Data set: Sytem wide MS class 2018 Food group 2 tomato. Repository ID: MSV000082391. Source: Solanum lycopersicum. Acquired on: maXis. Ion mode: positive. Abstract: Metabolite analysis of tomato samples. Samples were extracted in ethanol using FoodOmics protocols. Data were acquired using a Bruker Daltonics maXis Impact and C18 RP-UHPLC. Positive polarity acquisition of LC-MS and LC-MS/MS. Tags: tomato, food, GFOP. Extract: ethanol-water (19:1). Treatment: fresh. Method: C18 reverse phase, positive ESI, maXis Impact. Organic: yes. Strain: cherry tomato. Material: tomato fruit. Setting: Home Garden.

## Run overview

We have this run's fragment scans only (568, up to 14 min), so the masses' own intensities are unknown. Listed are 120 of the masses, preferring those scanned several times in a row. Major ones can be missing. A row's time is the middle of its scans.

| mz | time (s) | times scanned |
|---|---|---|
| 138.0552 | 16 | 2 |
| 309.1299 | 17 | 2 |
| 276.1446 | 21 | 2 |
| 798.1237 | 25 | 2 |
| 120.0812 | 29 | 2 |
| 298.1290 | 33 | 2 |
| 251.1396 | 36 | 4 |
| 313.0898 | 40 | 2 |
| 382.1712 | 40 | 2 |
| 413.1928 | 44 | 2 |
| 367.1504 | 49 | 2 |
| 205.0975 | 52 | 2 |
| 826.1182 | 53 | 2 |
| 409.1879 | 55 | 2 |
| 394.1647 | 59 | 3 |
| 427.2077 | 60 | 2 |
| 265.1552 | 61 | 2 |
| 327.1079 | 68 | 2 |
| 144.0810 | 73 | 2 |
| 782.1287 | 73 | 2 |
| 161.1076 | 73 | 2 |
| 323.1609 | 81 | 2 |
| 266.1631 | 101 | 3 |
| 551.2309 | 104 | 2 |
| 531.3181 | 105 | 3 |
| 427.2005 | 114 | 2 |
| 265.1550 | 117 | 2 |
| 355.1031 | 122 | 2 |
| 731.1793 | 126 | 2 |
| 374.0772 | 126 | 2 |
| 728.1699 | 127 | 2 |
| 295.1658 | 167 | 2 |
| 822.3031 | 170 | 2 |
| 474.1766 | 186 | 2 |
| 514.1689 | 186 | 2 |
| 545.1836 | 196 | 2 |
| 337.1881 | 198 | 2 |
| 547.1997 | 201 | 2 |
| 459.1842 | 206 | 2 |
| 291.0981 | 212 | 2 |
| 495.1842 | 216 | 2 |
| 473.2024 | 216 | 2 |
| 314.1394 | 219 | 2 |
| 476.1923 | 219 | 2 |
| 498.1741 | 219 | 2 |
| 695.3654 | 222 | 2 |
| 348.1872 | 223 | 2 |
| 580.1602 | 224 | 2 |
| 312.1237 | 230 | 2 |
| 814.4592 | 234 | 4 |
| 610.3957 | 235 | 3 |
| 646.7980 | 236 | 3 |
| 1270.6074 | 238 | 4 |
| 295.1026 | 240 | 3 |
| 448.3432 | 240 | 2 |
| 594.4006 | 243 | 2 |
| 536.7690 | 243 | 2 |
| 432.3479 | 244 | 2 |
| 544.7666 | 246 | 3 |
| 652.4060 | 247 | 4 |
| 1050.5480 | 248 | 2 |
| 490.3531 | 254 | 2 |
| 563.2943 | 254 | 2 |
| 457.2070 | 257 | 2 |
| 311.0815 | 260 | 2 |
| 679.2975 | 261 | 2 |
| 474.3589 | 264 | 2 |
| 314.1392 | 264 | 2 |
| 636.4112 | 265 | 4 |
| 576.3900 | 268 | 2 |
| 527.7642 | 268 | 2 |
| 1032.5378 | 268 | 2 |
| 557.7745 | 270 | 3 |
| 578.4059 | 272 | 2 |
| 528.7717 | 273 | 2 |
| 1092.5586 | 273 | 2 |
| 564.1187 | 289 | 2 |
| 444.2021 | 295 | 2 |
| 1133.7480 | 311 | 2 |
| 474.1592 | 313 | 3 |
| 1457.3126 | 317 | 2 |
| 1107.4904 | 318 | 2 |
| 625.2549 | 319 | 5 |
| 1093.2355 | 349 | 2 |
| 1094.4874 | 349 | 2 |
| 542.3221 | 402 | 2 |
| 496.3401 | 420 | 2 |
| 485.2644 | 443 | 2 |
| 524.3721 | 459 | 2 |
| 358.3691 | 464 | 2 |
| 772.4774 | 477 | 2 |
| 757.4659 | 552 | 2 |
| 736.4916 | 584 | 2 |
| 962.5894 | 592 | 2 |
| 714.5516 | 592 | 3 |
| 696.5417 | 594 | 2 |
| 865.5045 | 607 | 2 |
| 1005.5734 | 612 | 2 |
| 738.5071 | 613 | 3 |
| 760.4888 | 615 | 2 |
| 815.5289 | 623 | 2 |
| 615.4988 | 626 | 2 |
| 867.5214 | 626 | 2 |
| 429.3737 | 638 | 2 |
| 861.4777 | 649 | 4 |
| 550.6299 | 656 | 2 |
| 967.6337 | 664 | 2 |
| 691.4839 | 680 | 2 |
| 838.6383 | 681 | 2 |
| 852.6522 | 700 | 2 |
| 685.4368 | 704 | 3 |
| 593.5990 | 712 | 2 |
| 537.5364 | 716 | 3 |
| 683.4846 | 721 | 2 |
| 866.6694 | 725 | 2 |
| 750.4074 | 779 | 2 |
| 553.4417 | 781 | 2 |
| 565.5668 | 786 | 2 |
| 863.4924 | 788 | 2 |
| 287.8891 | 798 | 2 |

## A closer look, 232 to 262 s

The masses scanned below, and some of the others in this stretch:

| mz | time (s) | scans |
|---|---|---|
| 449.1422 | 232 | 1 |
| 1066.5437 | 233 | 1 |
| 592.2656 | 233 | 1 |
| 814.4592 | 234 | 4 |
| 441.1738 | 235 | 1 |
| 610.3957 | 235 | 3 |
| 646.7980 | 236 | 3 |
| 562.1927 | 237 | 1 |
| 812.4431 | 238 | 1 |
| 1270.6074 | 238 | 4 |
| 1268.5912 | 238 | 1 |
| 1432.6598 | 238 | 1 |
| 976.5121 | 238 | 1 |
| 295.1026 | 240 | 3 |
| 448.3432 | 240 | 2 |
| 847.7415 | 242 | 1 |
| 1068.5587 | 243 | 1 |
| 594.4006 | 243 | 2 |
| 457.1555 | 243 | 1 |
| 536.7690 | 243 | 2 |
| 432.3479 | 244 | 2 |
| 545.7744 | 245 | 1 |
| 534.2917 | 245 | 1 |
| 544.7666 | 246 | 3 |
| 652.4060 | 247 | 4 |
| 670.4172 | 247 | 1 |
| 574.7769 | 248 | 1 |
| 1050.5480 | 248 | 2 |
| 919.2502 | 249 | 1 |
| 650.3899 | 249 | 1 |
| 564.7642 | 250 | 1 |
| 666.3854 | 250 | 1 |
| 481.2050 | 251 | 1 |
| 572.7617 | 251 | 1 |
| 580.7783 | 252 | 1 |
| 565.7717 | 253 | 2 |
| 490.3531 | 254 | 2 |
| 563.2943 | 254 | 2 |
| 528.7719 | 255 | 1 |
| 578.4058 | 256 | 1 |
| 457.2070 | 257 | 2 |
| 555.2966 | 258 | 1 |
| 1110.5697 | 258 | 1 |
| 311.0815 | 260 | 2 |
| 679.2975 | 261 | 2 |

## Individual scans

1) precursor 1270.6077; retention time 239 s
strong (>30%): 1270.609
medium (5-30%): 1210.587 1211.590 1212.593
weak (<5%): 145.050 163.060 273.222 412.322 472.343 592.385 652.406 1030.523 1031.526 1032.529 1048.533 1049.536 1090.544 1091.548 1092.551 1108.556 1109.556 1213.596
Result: C58H96NO29+; most likely C58H95NO29 as [M+H]+. No structure assigned. (p = 0.89). Likely class: Steroids and steroid derivatives.
Ranked candidates for C58H95NO29 [M+H]+:
- Esculeoside A, CC(=O)OC1CC(COC2OC(CO)C(O)C(O)C2O)CNC12OC1CC3C4CCC5CC(OC6OC(CO)C(OC7OC(CO)C(O)C(OC8OCC(O)C(O)C8O)C7OC7OC(CO)C(O)C(O)C7O)C(O)C6O)CCC5(C)C4CCC3(C)C1C2C: 0.47
- CC(=O)OC1C(OC2OC(CO)C(O)C(O)C2O)C(C)CNC12OC1CC3C4CCC5CC(OC6OC(CO)C(OC7OC(CO)C(O)C(OC8OCC(O)C(O)C8O)C7OC7OC(CO)C(O)C(O)C7O)C(O)C6O)CCC5(C)C4CCC3(C)C1C2C: 0.09
- CC(=O)OC1CC(COC2OC(CO)C(O)C(O)C2O)CNC12OC1CC3C4CCC5CC(OC6OC(CO)C(OC7OC(CO)C(OC8OCC(O)C(O)C8O)C(O)C7OC7OC(CO)C(O)C(O)C7O)C(O)C6O)CCC5(C)C4CCC3(C)C1C2C: 0.09
- CC(=O)OC1CC(COC2OC(CO)C(O)C(O)C2O)CNC12OC1CC3C4CCC5CC(OC6OC(CO)C(OC7OC(CO)C(O)C(O)C7OC7OC(CO)C(O)C(OC8OCC(O)C(O)C8O)C7O)C(O)C6O)CCC5(C)C4CCC3(C)C1C2C: 0.06
- none of these: 0.29
Peaks:
- m/z 145.050 C6H9O4+
- m/z 163.060 C6H11O5+
- m/z 1030.523 C50H80NO21+
- m/z 1031.526 C47H83O24+
- m/z 1048.533 C50H82NO22+
- m/z 1090.544 C52H84NO23+
- m/z 1108.556 C52H86NO24+
- m/z 1210.587 C56H92NO27+
- m/z 1270.609 precursor

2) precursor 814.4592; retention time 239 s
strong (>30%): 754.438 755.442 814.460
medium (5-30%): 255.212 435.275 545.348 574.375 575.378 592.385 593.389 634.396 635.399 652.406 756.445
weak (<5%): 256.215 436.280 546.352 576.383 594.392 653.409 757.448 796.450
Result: Neutral losses: C2H4O2 to 754.438, C6H12O6 to 634.396.

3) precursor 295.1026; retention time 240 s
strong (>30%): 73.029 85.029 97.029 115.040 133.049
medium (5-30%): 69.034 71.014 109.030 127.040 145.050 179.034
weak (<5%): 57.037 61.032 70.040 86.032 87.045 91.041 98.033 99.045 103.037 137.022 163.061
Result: Composition C11H19O9+; not identified further. (p = 1.00).
Peaks:
- m/z 69.034 C4H5O+
- m/z 71.014 C3H3O2+
- m/z 73.029 C3H5O2+
- m/z 85.029 C4H5O2+
- m/z 97.029 C5H5O2+
- m/z 115.040 C5H7O3+
- m/z 127.040 C6H7O3+
- m/z 133.049 C5H9O4+
- m/z 145.050 C6H9O4+
- m/z 179.034 C9H7O4+

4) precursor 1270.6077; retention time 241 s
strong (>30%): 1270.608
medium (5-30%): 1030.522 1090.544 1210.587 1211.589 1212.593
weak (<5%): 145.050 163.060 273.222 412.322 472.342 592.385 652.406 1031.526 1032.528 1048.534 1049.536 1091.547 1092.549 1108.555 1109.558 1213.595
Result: C58H96NO29+; most likely C58H95NO29 as [M+H]+. No structure assigned. (p = 0.89). Likely class: Steroids and steroid derivatives.
Ranked candidates for C58H95NO29 [M+H]+:
- Esculeoside A, CC(=O)OC1CC(COC2OC(CO)C(O)C(O)C2O)CNC12OC1CC3C4CCC5CC(OC6OC(CO)C(OC7OC(CO)C(O)C(OC8OCC(O)C(O)C8O)C7OC7OC(CO)C(O)C(O)C7O)C(O)C6O)CCC5(C)C4CCC3(C)C1C2C: 0.47
- CC(=O)OC1C(OC2OC(CO)C(O)C(O)C2O)C(C)CNC12OC1CC3C4CCC5CC(OC6OC(CO)C(OC7OC(CO)C(O)C(OC8OCC(O)C(O)C8O)C7OC7OC(CO)C(O)C(O)C7O)C(O)C6O)CCC5(C)C4CCC3(C)C1C2C: 0.09
- CC(=O)OC1CC(COC2OC(CO)C(O)C(O)C2O)CNC12OC1CC3C4CCC5CC(OC6OC(CO)C(OC7OC(CO)C(OC8OCC(O)C(O)C8O)C(O)C7OC7OC(CO)C(O)C(O)C7O)C(O)C6O)CCC5(C)C4CCC3(C)C1C2C: 0.09
- CC(=O)OC1CC(COC2OC(CO)C(O)C(O)C2O)CNC12OC1CC3C4CCC5CC(OC6OC(CO)C(OC7OC(CO)C(O)C(O)C7OC7OC(CO)C(O)C(OC8OCC(O)C(O)C8O)C7O)C(O)C6O)CCC5(C)C4CCC3(C)C1C2C: 0.06
- none of these: 0.29
Peaks:
- m/z 145.050 C6H9O4+
- m/z 163.060 C6H11O5+
- m/z 472.342 C29H46NO4+
- m/z 1030.522 C50H80NO21+
- m/z 1048.534 C50H82NO22+
- m/z 1090.544 C52H84NO23+
- m/z 1108.555 C52H86NO24+
- m/z 1210.587 C56H92NO27+
- m/z 1270.608 precursor

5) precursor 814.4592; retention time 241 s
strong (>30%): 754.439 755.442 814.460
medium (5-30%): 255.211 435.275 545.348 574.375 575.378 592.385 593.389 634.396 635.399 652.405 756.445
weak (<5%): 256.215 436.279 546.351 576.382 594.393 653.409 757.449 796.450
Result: Neutral losses: C2H4O2 to 754.439, C6H12O6 to 634.396.

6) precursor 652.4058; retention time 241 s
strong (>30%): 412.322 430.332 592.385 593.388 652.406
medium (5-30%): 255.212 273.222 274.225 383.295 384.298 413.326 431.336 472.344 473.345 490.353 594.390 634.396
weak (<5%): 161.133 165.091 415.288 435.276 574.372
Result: C35H58NO10+; most likely C35H57NO10 as [M+H]+. No structure assigned. (p = 0.95). Likely class: Steroids and steroid derivatives.
Ranked candidates for C35H57NO10 [M+H]+:
- CC(=O)OC1CC(CO)CNC12OC1CC3C4CCC5CC(OC6OC(CO)C(O)C(O)C6O)CCC5(C)C4CCC3(C)C1C2C (in silico): 0.15
- none of these: 0.85
Peaks:
- m/z 255.212 C19H27+
- m/z 273.222 C19H29O+
- m/z 383.295 C26H39O2+
- m/z 412.322 C27H42NO2+
- m/z 430.332 C27H44NO3+
- m/z 472.344 C29H46NO4+
- m/z 490.353 C29H48NO5+
- m/z 592.385 C33H54NO8+
- m/z 634.396 C35H56NO9+
- m/z 652.406 precursor

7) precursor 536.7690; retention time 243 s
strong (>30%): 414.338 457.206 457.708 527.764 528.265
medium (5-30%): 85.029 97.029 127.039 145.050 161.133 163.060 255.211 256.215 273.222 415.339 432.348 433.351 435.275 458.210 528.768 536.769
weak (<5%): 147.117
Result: Low-mass fragments fit 161.133 C12H17+, 145.050 C6H9O4+.

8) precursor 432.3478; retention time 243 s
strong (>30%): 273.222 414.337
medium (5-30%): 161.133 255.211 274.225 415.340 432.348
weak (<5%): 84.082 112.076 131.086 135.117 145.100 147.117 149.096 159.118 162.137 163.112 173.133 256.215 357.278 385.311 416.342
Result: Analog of 22,26-Imino-5alpha-cholestan-3beta,16beta-diol (CC1CCC(C(C)C2C(O)CC3C4CCC5CC(O)CCC5(C)C4CCC32C)NC1); mass difference +13.9793, +O -H2. Likely C27H45NO3, observed as [M+H]+. The link is tentative.
Peaks:
- m/z 147.117 C11H15+
- m/z 159.118 C12H15+
- m/z 161.133 C12H17+
- m/z 173.133 C13H17+
- m/z 255.211 C19H27+
- m/z 273.222 C19H29O+
- m/z 414.337 C27H44NO2+
- m/z 432.348 precursor

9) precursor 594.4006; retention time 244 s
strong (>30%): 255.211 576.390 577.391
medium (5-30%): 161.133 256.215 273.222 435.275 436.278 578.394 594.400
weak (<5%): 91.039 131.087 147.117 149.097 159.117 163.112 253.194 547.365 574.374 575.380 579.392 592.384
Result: C33H56NO8+; most likely C33H55NO8 as [M+H]+. No structure assigned. (p = 0.94).
Ranked candidates for C33H55NO8 [M+H]+:
- CC1CNC2(OC3CC4C5CCC6CC(OC7OC(CO)C(O)C(O)C7O)CCC6(C)C5CCC4(C)C3C2C)C(O)C1 (in silico): 0.18
- none of these: 0.82
Peaks:
- m/z 161.133 C12H17+
- m/z 255.211 C19H27+
- m/z 273.222 C19H29O+
- m/z 435.275 C25H39O6+
- m/z 576.390 C33H54NO7+
- m/z 594.400 precursor

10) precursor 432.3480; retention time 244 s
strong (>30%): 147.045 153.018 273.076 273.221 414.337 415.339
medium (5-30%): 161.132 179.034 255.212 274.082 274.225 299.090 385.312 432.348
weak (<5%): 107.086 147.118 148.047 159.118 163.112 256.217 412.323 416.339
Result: C27H46NO3+; most likely C27H45NO3 as [M+H]+. No structure assigned. (p = 0.96). Likely class: Steroids and steroid derivatives.
Ranked candidates for C27H45NO3 [M+H]+:
- CC1CNC2(OC3CC4C5CCC6CC(O)CCC6(C)C5CCC4(C)C3C2C)C(O)C1: 0.08
- CC1CNC2C(C)C3C(CC4C5CCC6CC(O)CCC6(C)C5CCC43C)OC2(O)C1: 0.08
- CC1CNC2(CC1O)OC1CC3C4CCC5CC(O)CCC5(C)C4CCC3(C)C1C2C: 0.03
- none of these: 0.81
Peaks:
- m/z 147.045 C9H7O2+
- m/z 147.118 C11H15+
- m/z 161.132 C12H17+
- m/z 255.212 C19H27+
- m/z 273.221 C19H29O+
- m/z 385.312 C26H41O2+
- m/z 414.337 C27H44NO2+
- m/z 432.348 precursor

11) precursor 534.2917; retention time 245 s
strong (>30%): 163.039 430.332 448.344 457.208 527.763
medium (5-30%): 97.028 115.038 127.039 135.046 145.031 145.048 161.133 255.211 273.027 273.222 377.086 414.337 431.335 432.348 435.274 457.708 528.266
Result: Low-mass fragments fit 161.133 C12H17+, 97.028 C5H5O2+.

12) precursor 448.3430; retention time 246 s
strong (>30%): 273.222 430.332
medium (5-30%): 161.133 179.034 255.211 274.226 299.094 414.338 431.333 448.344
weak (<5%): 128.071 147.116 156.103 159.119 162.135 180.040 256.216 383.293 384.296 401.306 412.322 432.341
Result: Composition C27H46NO4+; not identified further. (p = 1.00). Likely class: Steroids and steroid derivatives.
Peaks:
- m/z 161.133 C12H17+
- m/z 179.034 C9H7O4+
- m/z 255.211 C19H27+
- m/z 273.222 C19H29O+
- m/z 412.322 C27H42NO2+
- m/z 430.332 C27H44NO3+
- m/z 448.344 precursor

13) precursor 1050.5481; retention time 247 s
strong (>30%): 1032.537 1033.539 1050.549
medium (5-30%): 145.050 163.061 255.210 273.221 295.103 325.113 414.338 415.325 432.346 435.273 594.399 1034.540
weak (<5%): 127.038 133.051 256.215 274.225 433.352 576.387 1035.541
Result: C50H84NO22+; most likely C50H83NO22 as [M+H]+. No structure assigned. (p = 0.97).
Ranked candidates for C50H83NO22 [M+H]+:
- Lycoperoside H, CC1CNC2C(C)C3C(CC4C5CCC6CC(OC7OC(CO)C(OC8OC(CO)C(O)C(OC9OCC(O)C(O)C9O)C8OC8OC(CO)C(O)C(O)C8O)C(O)C7O)CCC6(C)C5CCC43C)OC2(O)C1: 0.18
- CC1CNC2(OC3CC4C5CCC6CC(OC7OC(CO)C(OC8OC(CO)C(O)C(OC9OCC(O)C(O)C9O)C8OC8OC(CO)C(O)C(O)C8O)C(O)C7O)CCC6(C)C5CCC4(C)C3C2C)C(O)C1 (in silico): 0.15
- none of these: 0.67
Peaks:
- m/z 127.038 C6H7O3+
- m/z 145.050 C6H9O4+
- m/z 163.061 C6H11O5+
- m/z 295.103 C11H19O9+
- m/z 325.113 C12H21O10+
- m/z 414.338 C27H44NO2+
- m/z 1032.537 C50H82NO21+
- m/z 1050.549 precursor

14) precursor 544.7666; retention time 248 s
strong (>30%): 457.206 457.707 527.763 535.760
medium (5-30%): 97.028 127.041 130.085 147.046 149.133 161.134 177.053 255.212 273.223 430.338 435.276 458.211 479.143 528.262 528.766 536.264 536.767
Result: Low-mass fragments fit 161.134 C12H17+, 149.133 C11H17+.

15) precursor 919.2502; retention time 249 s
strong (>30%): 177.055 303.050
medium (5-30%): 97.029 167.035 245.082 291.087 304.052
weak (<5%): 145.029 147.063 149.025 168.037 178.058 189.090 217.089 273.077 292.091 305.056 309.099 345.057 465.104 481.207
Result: Composition C42H47O23+; not identified further. (p = 1.00). Likely class: Flavonoids.
Peaks:
- m/z 97.029 C5H5O2+
- m/z 167.035 C8H7O4+
- m/z 177.055 C10H9O3+
- m/z 245.082 C14H13O4+
- m/z 291.087 C15H15O6+
- m/z 303.050 C15H11O7+

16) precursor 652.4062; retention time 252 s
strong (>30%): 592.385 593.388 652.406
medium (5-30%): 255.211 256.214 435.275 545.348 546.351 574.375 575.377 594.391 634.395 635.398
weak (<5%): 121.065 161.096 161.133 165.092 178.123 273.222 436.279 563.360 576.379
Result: C35H58NO10+; most likely C35H57NO10 as [M+H]+. No structure assigned. (p = 0.87).
Ranked candidates for C35H57NO10 [M+H]+:
- CC(=O)OC1CC(CO)CNC12OC1CC3C4CCC5CC(OC6OC(CO)C(O)C(O)C6O)CCC5(C)C4CCC3(C)C1C2C (in silico): 0.21
- none of these: 0.79
Peaks:
- m/z 161.133 C12H17+
- m/z 255.211 C19H27+
- m/z 435.275 C25H39O6+
- m/z 545.348 C32H49O7+
- m/z 574.375 C33H52NO7+
- m/z 592.385 C33H54NO8+
- m/z 634.395 C35H56NO9+
- m/z 652.406 precursor

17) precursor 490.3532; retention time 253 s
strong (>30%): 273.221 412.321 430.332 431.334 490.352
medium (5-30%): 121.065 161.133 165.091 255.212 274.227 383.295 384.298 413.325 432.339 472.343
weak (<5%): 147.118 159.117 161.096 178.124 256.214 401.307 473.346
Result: C29H48NO5+; most likely C29H47NO5 as [M+H]+. No structure assigned. (p = 0.94). Likely class: Steroids and steroid derivatives.
Ranked candidates for C29H47NO5 [M+H]+:
- CC(=O)OC1CC(CO)CNC12OC1CC3C4CCC5CC(O)CCC5(C)C4CCC3(C)C1C2C (in silico): 0.15
- CC(=O)OC1CCC2(C)C(CCC3C2CCC2(C)C3CC3OC4(NCC(CO)CC4O)C(C)C32)C1 (in silico): 0.03
- none of these: 0.82
Peaks:
- m/z 121.065 C8H9O+
- m/z 161.133 C12H17+
- m/z 165.091 C10H13O2+
- m/z 178.124 C11H16NO+
- m/z 255.212 C19H27+
- m/z 273.221 C19H29O+
- m/z 383.295 C26H39O2+
- m/z 412.321 C27H42NO2+
- m/z 430.332 C27H44NO3+
- m/z 472.343 C29H46NO4+
- m/z 490.352 precursor

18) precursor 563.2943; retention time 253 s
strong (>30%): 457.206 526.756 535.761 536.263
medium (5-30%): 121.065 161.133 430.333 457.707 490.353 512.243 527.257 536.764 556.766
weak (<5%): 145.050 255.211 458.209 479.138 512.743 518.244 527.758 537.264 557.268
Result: Low-mass fragments fit 161.133 C12H17+, 121.065 C8H9O+.

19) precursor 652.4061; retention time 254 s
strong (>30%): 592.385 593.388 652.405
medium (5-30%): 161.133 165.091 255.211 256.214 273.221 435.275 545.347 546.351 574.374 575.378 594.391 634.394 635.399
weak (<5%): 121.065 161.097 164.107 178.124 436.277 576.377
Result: C35H58NO10+; most likely C35H57NO10 as [M+H]+. No structure assigned. (p = 0.87).
Ranked candidates for C35H57NO10 [M+H]+:
- CC(=O)OC1CC(CO)CNC12OC1CC3C4CCC5CC(OC6OC(CO)C(O)C(O)C6O)CCC5(C)C4CCC3(C)C1C2C (in silico): 0.21
- none of these: 0.79
Peaks:
- m/z 161.097 C11H13O+
- m/z 161.133 C12H17+
- m/z 165.091 C10H13O2+
- m/z 255.211 C19H27+
- m/z 273.221 C19H29O+
- m/z 435.275 C25H39O6+
- m/z 545.347 C32H49O7+
- m/z 574.374 C33H52NO7+
- m/z 592.385 C33H54NO8+
- m/z 634.394 C35H56NO9+
- m/z 652.405 precursor

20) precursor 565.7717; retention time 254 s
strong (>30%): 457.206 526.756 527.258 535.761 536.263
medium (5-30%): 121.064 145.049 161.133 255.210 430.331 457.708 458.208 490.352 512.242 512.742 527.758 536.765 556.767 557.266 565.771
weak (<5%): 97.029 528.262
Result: Neutral losses: CH2O to 535.761. Low-mass fragments fit 161.133 C12H17+.

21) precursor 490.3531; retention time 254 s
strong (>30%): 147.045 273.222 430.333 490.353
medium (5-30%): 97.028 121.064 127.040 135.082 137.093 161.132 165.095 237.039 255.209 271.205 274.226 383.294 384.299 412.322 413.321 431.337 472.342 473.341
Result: C29H48NO5+; most likely C29H47NO5 as [M+H]+. No structure assigned. (p = 0.88). Likely class: Steroids and steroid derivatives. A better scan would help confirm this.
Ranked candidates for C29H47NO5 [M+H]+:
- CC(=O)OC1CC(CO)CNC12OC1CC3C4CCC5CC(O)CCC5(C)C4CCC3(C)C1C2C (in silico): 0.15
- none of these: 0.85
Peaks:
- m/z 127.040 C6H7O3+
- m/z 147.045 C9H7O2+
- m/z 273.222 C19H29O+
- m/z 412.322 C27H42NO2+
- m/z 430.333 C27H44NO3+
- m/z 472.342 C29H46NO4+
- m/z 490.353 precursor

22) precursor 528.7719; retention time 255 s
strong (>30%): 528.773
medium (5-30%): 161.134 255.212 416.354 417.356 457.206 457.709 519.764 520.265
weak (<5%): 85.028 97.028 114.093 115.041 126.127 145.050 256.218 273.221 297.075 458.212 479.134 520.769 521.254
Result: Low-mass fragments fit 85.028 C4H5O2+.

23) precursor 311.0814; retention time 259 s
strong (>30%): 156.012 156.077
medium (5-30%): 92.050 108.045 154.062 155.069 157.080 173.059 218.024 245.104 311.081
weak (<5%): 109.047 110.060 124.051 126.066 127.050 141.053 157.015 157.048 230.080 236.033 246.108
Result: [M+H]+ of C12H14N4O4S, probably Sulfadimethoxine, COc1cc(NS(=O)(=O)c2ccc(N)cc2)nc(OC)n1. (p = 0.79). Likely class: Benzene and substituted derivatives.
Ranked candidates for C12H14N4O4S [M+H]+:
- Sulfadimethoxine, COc1cc(NS(=O)(=O)c2ccc(N)cc2)nc(OC)n1: 0.79
- sulphamoprine, COc1cc(OC)nc(NS(=O)(=O)c2ccc(N)cc2)n1: 0.09
- Sulfadoxine, COc1ncnc(NS(=O)(=O)c2ccc(N)cc2)c1OC: 0.05
- none of these: 0.07
Peaks:
- m/z 92.050 C6H6N+ (*c1ccc(N)cc1)
- m/z 108.045 C6H6NO+
- m/z 154.062 C6H8N3O2+ (*Nc1cc(OC)nc(OC)n1)
- m/z 156.012 C6H6NO2S+ (*S(=O)(=O)c1ccc(N)cc1)
- m/z 156.077 C6H10N3O2+ (*Nc1cc(OC)nc(OC)n1)
- m/z 218.024 C6H8N3O4S+ (*S(=O)(=O)Nc1cc(OC)nc(OC)n1)
- m/z 245.104 C12H13N4O2+
- m/z 311.081 precursor

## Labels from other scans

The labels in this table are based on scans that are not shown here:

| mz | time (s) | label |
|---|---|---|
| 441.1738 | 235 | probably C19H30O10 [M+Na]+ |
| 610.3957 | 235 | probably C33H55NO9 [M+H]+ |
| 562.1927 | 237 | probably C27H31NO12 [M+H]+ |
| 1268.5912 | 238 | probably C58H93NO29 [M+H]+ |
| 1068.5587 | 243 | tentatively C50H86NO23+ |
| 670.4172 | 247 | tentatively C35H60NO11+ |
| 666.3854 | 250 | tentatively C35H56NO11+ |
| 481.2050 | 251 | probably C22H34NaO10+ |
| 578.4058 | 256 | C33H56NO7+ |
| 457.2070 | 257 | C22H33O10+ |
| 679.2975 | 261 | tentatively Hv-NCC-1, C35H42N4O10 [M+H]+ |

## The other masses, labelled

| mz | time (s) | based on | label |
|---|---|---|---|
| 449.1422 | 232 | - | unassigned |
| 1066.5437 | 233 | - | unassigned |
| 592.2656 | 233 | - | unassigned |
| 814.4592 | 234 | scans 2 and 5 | unassigned |
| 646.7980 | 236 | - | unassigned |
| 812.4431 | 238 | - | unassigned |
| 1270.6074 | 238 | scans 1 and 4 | probably C58H95NO29 [M+H]+ |
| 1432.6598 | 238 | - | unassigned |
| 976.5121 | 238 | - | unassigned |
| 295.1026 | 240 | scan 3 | C11H19O9+ |
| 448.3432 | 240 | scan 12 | C27H46NO4+ |
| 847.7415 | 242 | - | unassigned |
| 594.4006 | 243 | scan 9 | probably C33H55NO8 [M+H]+ |
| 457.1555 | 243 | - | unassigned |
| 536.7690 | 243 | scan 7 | unassigned |
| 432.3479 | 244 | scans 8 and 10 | probably C27H45NO3 [M+H]+ |
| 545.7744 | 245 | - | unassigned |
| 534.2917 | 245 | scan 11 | unassigned |
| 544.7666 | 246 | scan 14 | unassigned |
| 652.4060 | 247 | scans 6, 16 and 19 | probably C35H57NO10 [M+H]+ |
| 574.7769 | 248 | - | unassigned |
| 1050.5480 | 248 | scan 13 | probably C50H83NO22 [M+H]+ |
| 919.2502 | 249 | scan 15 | C42H47O23+ |
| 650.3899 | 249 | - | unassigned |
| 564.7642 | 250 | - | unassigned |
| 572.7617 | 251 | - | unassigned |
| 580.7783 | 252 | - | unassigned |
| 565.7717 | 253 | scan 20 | unassigned |
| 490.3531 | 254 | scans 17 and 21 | probably C29H47NO5 [M+H]+ |
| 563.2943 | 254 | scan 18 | unassigned |
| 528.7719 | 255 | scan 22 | unassigned |
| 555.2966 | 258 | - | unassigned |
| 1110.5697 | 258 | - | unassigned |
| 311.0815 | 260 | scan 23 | likely Sulfadimethoxine, C12H14N4O4S [M+H]+, often an added standard |